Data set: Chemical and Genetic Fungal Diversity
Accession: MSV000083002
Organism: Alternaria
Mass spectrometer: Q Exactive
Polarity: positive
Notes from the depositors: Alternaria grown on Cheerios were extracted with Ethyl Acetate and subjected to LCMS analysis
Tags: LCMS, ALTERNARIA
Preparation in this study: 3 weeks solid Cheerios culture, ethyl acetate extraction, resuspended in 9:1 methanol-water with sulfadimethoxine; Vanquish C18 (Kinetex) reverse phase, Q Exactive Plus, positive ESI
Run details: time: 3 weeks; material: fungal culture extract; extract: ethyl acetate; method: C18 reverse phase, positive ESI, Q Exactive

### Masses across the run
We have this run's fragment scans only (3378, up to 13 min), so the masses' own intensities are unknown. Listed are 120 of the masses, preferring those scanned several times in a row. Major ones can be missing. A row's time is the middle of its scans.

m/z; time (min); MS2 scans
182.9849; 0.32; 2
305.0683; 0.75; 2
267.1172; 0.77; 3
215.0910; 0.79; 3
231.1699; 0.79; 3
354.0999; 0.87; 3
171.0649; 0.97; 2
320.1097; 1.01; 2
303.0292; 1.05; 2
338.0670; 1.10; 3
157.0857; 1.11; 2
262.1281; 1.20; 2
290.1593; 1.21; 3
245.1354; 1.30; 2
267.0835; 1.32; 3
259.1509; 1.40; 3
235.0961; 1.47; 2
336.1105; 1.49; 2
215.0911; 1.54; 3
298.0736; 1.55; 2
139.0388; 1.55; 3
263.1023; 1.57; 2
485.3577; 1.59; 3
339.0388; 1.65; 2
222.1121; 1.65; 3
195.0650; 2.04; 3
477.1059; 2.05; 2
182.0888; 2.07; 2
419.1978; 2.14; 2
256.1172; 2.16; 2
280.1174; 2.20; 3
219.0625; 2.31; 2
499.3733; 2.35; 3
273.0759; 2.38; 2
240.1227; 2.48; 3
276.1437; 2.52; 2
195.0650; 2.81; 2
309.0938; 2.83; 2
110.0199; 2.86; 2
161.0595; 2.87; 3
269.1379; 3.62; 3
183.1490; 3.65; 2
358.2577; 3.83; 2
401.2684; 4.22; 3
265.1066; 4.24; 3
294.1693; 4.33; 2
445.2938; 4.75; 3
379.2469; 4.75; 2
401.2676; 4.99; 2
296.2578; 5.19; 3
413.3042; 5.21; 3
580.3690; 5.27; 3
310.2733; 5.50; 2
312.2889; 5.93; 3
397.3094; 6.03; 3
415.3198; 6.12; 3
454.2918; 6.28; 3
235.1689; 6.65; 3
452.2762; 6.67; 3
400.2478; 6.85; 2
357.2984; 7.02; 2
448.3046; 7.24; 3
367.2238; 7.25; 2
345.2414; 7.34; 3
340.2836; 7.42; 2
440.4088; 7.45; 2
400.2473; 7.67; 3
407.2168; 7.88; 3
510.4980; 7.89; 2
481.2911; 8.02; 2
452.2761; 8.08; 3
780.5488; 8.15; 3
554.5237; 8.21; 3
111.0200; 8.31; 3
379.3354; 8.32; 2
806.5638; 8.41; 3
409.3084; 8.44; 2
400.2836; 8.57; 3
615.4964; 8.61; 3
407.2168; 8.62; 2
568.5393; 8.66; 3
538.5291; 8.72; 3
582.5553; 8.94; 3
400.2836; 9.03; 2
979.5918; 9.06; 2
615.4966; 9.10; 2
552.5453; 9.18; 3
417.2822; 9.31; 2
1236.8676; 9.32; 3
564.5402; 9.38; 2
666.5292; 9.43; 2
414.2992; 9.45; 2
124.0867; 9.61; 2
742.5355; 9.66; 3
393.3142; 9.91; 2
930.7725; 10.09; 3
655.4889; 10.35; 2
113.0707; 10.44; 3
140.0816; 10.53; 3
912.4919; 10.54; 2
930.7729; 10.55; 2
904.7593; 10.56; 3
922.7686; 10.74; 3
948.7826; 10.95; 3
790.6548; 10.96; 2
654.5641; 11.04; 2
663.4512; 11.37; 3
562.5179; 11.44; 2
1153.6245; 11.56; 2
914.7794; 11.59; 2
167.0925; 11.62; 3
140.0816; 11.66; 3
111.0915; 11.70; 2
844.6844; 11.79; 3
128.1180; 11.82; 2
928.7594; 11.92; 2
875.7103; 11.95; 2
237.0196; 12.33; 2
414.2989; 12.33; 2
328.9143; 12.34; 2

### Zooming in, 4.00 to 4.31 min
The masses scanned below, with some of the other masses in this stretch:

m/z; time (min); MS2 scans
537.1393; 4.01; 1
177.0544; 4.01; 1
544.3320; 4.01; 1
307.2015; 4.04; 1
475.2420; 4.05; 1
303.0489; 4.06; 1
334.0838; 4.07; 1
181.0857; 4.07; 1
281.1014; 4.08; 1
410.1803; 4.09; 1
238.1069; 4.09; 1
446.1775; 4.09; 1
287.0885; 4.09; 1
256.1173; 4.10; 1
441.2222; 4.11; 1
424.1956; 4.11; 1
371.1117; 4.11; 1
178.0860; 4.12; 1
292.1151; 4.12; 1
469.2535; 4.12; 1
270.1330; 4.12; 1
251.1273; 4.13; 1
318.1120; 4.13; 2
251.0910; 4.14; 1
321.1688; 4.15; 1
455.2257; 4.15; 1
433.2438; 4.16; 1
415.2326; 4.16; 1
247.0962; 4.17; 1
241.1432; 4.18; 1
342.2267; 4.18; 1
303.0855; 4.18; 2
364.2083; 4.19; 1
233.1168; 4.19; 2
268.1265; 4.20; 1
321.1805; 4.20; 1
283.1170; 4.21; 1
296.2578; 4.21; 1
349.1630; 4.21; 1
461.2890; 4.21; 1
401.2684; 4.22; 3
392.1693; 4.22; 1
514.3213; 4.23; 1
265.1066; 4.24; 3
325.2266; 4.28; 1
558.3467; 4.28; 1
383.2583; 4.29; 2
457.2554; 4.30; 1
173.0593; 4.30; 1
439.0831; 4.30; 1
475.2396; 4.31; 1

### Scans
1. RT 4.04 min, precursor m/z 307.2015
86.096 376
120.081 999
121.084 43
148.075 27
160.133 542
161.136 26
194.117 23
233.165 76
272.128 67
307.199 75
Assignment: Assigned ions: 233.165 C14H21N2O+, 160.133 C8H18NO2+, 120.081 C8H10N+, 86.096 C5H12N+. Likely formula C17H26N2O3 ([M+H]+, ion C17H27N2O3+). (p = 0.98). Class: Carboxylic acids and derivatives.
Structure candidates for C17H26N2O3 [M+H]+, most likely first: 20% CCOC(=O)C(CC(C)C)NC(=O)C(N)Cc1ccccc1 (in silico); 80% something else

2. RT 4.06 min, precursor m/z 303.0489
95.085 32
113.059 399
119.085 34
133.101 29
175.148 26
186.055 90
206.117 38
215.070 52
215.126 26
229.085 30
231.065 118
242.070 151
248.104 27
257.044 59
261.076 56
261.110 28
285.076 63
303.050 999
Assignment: Mass differences fit CH2O2 to 257.044. Assigned product ions: 257.044 C14H9O5+, 231.065 C13H11O4+, 215.070 C13H11O3+. Tentative composition C15H11O7+.

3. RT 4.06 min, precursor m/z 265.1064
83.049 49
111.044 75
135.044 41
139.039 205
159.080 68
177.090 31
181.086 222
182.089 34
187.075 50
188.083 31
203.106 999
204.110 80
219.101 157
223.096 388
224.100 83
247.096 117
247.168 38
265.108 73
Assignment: Composition C14H17O5+; not identified further. (p = 1.00)

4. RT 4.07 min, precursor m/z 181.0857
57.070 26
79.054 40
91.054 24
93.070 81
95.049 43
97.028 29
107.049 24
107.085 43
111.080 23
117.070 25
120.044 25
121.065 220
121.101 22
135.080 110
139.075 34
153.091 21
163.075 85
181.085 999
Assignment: Composition C10H13O3+; not identified further. (p = 1.00)

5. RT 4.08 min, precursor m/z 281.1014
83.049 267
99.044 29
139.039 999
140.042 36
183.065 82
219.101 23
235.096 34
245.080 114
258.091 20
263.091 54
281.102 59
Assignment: Likely formula C14H16O6 ([M+H]+, ion C14H17O6+). (p = 0.97)

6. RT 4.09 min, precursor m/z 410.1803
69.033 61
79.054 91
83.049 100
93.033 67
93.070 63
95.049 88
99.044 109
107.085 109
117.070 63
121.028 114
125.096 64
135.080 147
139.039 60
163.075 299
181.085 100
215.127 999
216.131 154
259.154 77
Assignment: Likely formula C20H24O8 ([M+NH4]+, ion C20H28NO8+). (p = 0.75).
Structure candidates for C20H24O8 [M+NH4]+, most likely first: 28% Vermiculine, CC(=O)CC1CCC(=O)C=CC(=O)OC(CC(C)=O)CCC(=O)C=CC(=O)O1; 9% Vermiculinic acid, CC(=O)C=CCCC(=O)C=CC(=O)OC(CCC(=O)C=CC(=O)O)CC(C)=O; 63% something else

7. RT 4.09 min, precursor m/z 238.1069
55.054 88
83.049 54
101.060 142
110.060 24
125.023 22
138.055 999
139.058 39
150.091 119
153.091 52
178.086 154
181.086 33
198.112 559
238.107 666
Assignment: Mass differences fit C2H4O2 to 178.086. Likely formula C12H16NO4 ([M]+, ion C12H16NO4+). (p = 0.79).
Structure candidates for C12H16NO4 [M]+, most likely first: 12% COC(=O)c1ccc[n+](CCCCC(=O)O)c1 (in silico); 88% something else

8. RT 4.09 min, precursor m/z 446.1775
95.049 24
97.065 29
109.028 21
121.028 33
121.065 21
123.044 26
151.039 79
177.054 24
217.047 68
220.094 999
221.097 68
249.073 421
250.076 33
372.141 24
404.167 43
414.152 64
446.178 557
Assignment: Ranked ion formulas (unconfirmed): C21H29NNaO8+, score 0.19.

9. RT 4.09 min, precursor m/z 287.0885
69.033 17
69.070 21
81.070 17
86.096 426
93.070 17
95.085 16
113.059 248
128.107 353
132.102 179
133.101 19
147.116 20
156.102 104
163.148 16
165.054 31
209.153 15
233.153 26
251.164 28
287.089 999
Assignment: Fragments with one fitting formula: 156.102 C8H14NO2+, 132.102 C6H14NO2+, 128.107 C7H14NO+, 113.059 C6H9O2+, 86.096 C5H12N+.

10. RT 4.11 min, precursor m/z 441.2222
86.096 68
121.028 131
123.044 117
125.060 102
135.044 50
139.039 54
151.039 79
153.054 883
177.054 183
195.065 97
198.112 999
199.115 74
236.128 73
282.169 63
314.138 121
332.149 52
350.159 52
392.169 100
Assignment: Ranked ion formulas (unconfirmed): C21H33N2O8+, score 0.66. Assuming C21H33N2O8+: fragments: 314.138 C18H20NO4+, 198.112 C10H16NO3+, 177.054 C10H9O3+, 153.054 C8H9O3+, 123.044 C7H7O2+, 121.028 C7H5O2+.

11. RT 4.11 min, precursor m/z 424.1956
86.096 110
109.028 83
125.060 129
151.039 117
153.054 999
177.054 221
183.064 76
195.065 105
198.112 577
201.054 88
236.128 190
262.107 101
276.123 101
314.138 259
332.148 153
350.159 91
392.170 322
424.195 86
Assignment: Composition C21H30NO8+; not identified further. (p = 0.99)

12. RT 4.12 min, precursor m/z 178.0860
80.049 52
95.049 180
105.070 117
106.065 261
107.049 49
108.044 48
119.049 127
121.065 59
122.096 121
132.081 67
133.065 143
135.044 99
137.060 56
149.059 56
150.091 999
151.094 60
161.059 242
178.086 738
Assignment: Composition C10H12NO2+; not identified further. Possibly formed in the source. (p = 1.00)

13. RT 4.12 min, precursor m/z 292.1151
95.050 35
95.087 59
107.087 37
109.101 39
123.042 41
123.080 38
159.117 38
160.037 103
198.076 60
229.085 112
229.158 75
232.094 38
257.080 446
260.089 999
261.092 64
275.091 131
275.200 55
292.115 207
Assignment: Likely formula C13H19NO5 ([M+Na]+, ion C13H19NNaO5+). (p = 0.90)

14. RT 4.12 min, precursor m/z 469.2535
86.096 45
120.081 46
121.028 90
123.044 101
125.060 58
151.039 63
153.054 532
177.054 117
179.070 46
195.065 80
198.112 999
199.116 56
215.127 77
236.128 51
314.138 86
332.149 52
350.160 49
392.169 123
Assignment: Ranked ion formulas (unconfirmed): C23H37N2O8+, score 0.52. Assuming C23H37N2O8+: assigned ions: 392.169 C20H26NO7+, 198.112 C10H16NO3+, 177.054 C10H9O3+, 153.054 C8H9O3+.

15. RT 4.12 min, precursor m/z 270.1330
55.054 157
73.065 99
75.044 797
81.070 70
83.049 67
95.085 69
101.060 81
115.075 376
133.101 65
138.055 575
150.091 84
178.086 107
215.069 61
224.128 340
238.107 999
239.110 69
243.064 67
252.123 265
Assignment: Elutes with scan 13, and together they fit one molecule, C13H19NO5, as [M+Na]+ there and [M+H]+ here. That would make the ion C13H20NO5+.

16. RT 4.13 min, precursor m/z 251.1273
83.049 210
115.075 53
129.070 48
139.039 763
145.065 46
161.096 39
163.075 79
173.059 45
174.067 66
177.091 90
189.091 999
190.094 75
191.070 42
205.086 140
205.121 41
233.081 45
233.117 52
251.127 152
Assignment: Likely formula C14H18O4 ([M+H]+, ion C14H19O4+). (p = 0.90)

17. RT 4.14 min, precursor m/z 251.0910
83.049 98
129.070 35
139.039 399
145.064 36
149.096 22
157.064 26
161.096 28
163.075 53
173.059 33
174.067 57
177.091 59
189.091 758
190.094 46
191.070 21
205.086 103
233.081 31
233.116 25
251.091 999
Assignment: Assigned product ions: 205.086 C12H13O3+, 189.091 C12H13O2+, 177.091 C11H13O2+, 163.075 C10H11O2+, 139.039 C7H7O3+, 83.049 C5H7O+. Likely formula C13H14O5 ([M+H]+, ion C13H15O5+). (p = 0.92)

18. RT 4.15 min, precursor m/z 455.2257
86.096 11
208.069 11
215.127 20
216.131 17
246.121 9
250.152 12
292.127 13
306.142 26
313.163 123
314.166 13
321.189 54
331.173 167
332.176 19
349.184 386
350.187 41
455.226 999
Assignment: Assigned product ions: 349.184 C15H26N4NaO4+, 331.173 C15H24N4NaO3+. [M+Na]+ of C22H32N4O5; a weak lead is CC(C)CC1NC(=O)C(C)N(C)C(=O)CNC(=O)C(C(O)c2ccccc2)N(C)C1=O or something close to it. (p = 0.52)

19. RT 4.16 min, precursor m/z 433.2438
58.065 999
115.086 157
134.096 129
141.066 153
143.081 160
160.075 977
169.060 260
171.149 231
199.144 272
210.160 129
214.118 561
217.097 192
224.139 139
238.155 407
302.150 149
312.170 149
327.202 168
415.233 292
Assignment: Comes out with scan 18, and the two masses fit one molecule, C22H32N4O5, as [M+Na]+ there and [M+H]+ here. Mass differences fit H2O to 415.233. Peaks explained: 214.118 C9H16N3O3+, 160.075 C10H10NO+, 58.065 C3H8N+. [M+H]+ of C22H32N4O5; a weak lead is CC(C)CC1NC(=O)C(C)N(C)C(=O)CNC(=O)C(C(O)c2ccccc2)N(C)C1=O or something close to it. (p = 0.66) Class: Carboxylic acids and derivatives.

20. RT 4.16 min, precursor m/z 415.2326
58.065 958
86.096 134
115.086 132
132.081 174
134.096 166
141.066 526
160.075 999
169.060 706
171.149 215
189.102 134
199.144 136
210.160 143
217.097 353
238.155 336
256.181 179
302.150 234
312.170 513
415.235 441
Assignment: Peaks explained: 312.170 C18H22N3O2+, 217.097 C12H13N2O2+, 169.060 C7H9N2O3+, 160.075 C10H10NO+, 141.066 C6H9N2O2+, 58.065 C3H8N+. [M+H]+ of C22H30N4O4; a weak lead is Tentoxin, CC(C)CC1NC(=O)C(C)N(C)C(=O)CNC(=O)C(=Cc2ccccc2)N(C)C1=O or something close to it. (p = 0.67)

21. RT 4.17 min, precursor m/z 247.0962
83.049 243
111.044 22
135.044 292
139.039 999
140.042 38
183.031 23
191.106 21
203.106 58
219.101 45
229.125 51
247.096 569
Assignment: Assigned product ions: 139.039 C7H7O3+, 135.044 C8H7O2+. Composition C14H15O4+; not identified further. (p = 1.00).
Structure candidates, most likely first: 7% COc1cc(-c2c(C)cccc2O)oc(=O)c1C as [M+H]+ (in silico); 6% Infectopyrone, COc1cc(C(C)=CC(C)=CC(=O)O)oc(=O)c1C as [M+H-H2O]+; 3% COc1cc(=O)oc(C=CC=CC=CC=O)c1C as [M+H]+ (in silico); 84% something else

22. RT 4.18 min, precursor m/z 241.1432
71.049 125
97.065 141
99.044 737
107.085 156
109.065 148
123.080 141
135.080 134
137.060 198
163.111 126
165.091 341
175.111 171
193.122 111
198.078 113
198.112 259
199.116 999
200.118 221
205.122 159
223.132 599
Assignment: Mass differences fit H2O to 223.132, 2 H2O to 205.122. Likely formula C13H20O4 ([M+H]+, ion C13H21O4+). (p = 0.93)

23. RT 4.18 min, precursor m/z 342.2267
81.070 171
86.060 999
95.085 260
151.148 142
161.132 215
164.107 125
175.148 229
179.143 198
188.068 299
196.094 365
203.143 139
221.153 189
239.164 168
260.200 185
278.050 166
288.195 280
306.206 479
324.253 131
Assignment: Mass differences fit 2 H2O to 306.206, 3 H2O to 288.195. Likely formula C18H31NO5 ([M+H]+, ion C18H32NO5+). (p = 0.81)

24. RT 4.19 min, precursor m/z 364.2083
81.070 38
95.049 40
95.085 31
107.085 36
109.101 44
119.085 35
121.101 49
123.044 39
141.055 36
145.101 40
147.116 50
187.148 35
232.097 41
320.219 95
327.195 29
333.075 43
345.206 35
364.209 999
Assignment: Comes out with scan 23, and the two masses fit one molecule, C18H31NO5, as [M+H]+ there and [M+Na]+ here. That would make the ion C18H31NNaO5+.

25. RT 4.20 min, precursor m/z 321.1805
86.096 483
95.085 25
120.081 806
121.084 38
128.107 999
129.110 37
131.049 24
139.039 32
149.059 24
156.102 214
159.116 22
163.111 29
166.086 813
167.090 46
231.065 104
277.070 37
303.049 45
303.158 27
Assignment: Likely formula C17H24N2O4 ([M+H]+, ion C17H25N2O4+). (p = 0.99). Class: Carboxylic acids and derivatives.
Structure candidates for C17H24N2O4 [M+H]+, most likely first: 20% CC(=O)NC(CC(C)C)C(=O)NC(Cc1ccccc1)C(=O)O; 16% CCC(C)C(NC(C)=O)C(=O)NC(Cc1ccccc1)C(=O)O (in silico); 64% something else

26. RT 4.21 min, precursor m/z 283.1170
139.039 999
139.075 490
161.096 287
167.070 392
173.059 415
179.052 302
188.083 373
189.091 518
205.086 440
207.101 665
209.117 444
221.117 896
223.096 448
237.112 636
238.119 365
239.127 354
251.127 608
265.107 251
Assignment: Peaks explained: 237.112 C13H17O4+, 221.117 C13H17O3+, 207.101 C12H15O3+, 189.091 C12H13O2+, 139.075 C8H11O2+, 139.039 C7H7O3+. Likely formula C14H18O6 ([M+H]+, ion C14H19O6+). (p = 0.91)

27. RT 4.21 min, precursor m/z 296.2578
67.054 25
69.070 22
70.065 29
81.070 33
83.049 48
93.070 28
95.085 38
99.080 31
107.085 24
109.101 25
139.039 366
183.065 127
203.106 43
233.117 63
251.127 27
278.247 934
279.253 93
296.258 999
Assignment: Composition C18H34NO2+; not identified further. (p = 0.99)

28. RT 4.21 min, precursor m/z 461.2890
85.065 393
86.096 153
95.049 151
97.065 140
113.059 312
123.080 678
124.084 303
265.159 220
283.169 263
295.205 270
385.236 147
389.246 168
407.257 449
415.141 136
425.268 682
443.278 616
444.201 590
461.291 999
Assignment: Assigned ions: 443.278 C27H39O5+, 425.268 C27H37O4+, 407.257 C27H35O3+, 123.080 C8H11O+. Level 4: C27H41O6+.

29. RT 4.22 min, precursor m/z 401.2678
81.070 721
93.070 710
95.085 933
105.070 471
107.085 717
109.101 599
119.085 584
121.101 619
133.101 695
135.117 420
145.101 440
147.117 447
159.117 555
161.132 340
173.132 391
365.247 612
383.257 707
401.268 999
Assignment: Composition C25H37O4+; not identified further. (p = 1.00)

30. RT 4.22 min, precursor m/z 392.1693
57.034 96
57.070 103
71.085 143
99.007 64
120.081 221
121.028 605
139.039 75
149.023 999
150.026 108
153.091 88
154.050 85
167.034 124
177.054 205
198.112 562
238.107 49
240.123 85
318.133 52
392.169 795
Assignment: Likely formula C20H25NO7 ([M+H]+, ion C20H26NO7+). (p = 0.92)

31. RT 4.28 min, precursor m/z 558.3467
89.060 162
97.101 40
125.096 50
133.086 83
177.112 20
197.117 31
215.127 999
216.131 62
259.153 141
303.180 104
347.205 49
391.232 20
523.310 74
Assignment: Likely formula C25H48O12 ([M+NH4]+, ion C25H52NO12+). (p = 1.00).
Structure candidates for C25H48O12 [M+NH4]+, most likely first: 13% O=C(O)CCCCCCCC(=O)OCCOCCOCCOCCOCCOCCOCCOCCO (in silico); 9% O=C(CCCCCCCC(=O)OCCOCCOCCOCCO)OCCOCCOCCOCCO (in silico); 78% something else

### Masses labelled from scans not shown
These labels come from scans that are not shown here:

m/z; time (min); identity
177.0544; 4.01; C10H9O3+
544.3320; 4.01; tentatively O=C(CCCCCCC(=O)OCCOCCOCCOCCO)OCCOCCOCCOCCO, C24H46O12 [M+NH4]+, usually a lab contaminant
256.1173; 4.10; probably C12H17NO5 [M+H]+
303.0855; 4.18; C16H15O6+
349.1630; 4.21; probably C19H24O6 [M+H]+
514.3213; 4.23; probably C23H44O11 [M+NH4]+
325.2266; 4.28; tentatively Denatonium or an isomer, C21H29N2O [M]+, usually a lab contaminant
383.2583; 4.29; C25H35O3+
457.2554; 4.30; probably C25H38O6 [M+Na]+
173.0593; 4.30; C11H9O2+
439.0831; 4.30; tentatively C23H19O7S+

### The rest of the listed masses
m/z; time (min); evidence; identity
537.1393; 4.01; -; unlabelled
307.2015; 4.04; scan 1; probably C17H26N2O3 [M+H]+
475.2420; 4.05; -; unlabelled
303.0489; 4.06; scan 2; tentatively C15H11O7+
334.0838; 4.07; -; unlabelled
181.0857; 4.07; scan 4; C10H13O3+
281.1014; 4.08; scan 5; probably C14H16O6 [M+H]+
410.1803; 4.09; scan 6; probably C20H24O8 [M+NH4]+
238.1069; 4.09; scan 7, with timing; probably [M+H-H2O]+ of the molecule that gives 256.1173 (C12H17NO5)
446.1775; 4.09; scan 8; unlabelled
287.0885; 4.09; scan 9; unlabelled
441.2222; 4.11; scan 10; unlabelled
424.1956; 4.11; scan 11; C21H30NO8+
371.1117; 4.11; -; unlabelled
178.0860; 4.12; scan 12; C10H12NO2+
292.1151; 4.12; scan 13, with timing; probably [M+Na]+ of the molecule that gives 270.1330 (C13H19NO5)
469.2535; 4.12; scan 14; unlabelled
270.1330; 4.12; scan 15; probably C13H19NO5 [M+H]+
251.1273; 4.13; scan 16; probably C14H18O4 [M+H]+
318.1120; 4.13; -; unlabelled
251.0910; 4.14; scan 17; probably C13H14O5 [M+H]+
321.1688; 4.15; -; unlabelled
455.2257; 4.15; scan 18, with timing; probably [M+Na]+ of the molecule that gives 433.2438 (C22H32N4O5)
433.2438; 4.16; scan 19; tentatively CC(C)CC1NC(=O)C(C)N(C)C(=O)CNC(=O)C(C(O)c2ccccc2)N(C)C1=O or an isomer, C22H32N4O5 [M+H]+
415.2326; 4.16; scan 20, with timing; tentatively Tentoxin or an isomer, C22H30N4O4 [M+H]+, though it may just be [M+H-H2O]+ of the molecule that gives 433.2438 (C22H32N4O5)
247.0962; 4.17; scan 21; C14H15O4+
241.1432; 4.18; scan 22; probably C13H20O4 [M+H]+
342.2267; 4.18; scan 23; probably C18H31NO5 [M+H]+
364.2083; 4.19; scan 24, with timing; probably [M+Na]+ of the molecule that gives 342.2267 (C18H31NO5)
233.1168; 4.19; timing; probably [M+H-H2O]+ of the molecule that gives 251.1273 (C14H18O4)
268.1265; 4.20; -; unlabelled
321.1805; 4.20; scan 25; probably C17H24N2O4 [M+H]+
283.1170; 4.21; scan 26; probably C14H18O6 [M+H]+
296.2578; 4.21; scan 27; C18H34NO2+
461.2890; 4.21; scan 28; C27H41O6+
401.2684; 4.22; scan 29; C25H37O4+
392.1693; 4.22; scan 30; probably C20H25NO7 [M+H]+
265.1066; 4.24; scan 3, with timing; probably [M+H-H2O]+ of the molecule that gives 283.1170 (C14H18O6)
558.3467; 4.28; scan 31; probably C25H48O12 [M+NH4]+
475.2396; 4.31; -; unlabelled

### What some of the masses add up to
- At 4.10 min, 2 masses probably come from one molecule, C12H17NO5: 256.1173 [M+H]+ and 238.1069 [M+H-H2O]+.
- At 4.12 min, 2 masses probably come from one molecule, C13H19NO5: 270.1330 [M+H]+ and 292.1151 [M+Na]+.
- At 4.13 min, 2 masses probably come from one molecule, C14H18O4: 251.1273 [M+H]+ and 233.1168 [M+H-H2O]+.
- At 4.16 min, 2 masses probably come from one molecule, tentatively CC(C)CC1NC(=O)C(C)N(C)C(=O)CNC(=O)C(C(O)c2ccccc2)N(C)C1=O or an isomer (C22H32N4O5): 433.2438 [M+H]+ and 455.2257 [M+Na]+.
- At 4.18 min, 2 masses probably come from one molecule, C18H31NO5: 342.2267 [M+H]+ and 364.2083 [M+Na]+.
- At 4.21 min, 2 masses probably come from one molecule, C14H18O6: 283.1170 [M+H]+ and 265.1066 [M+H-H2O]+.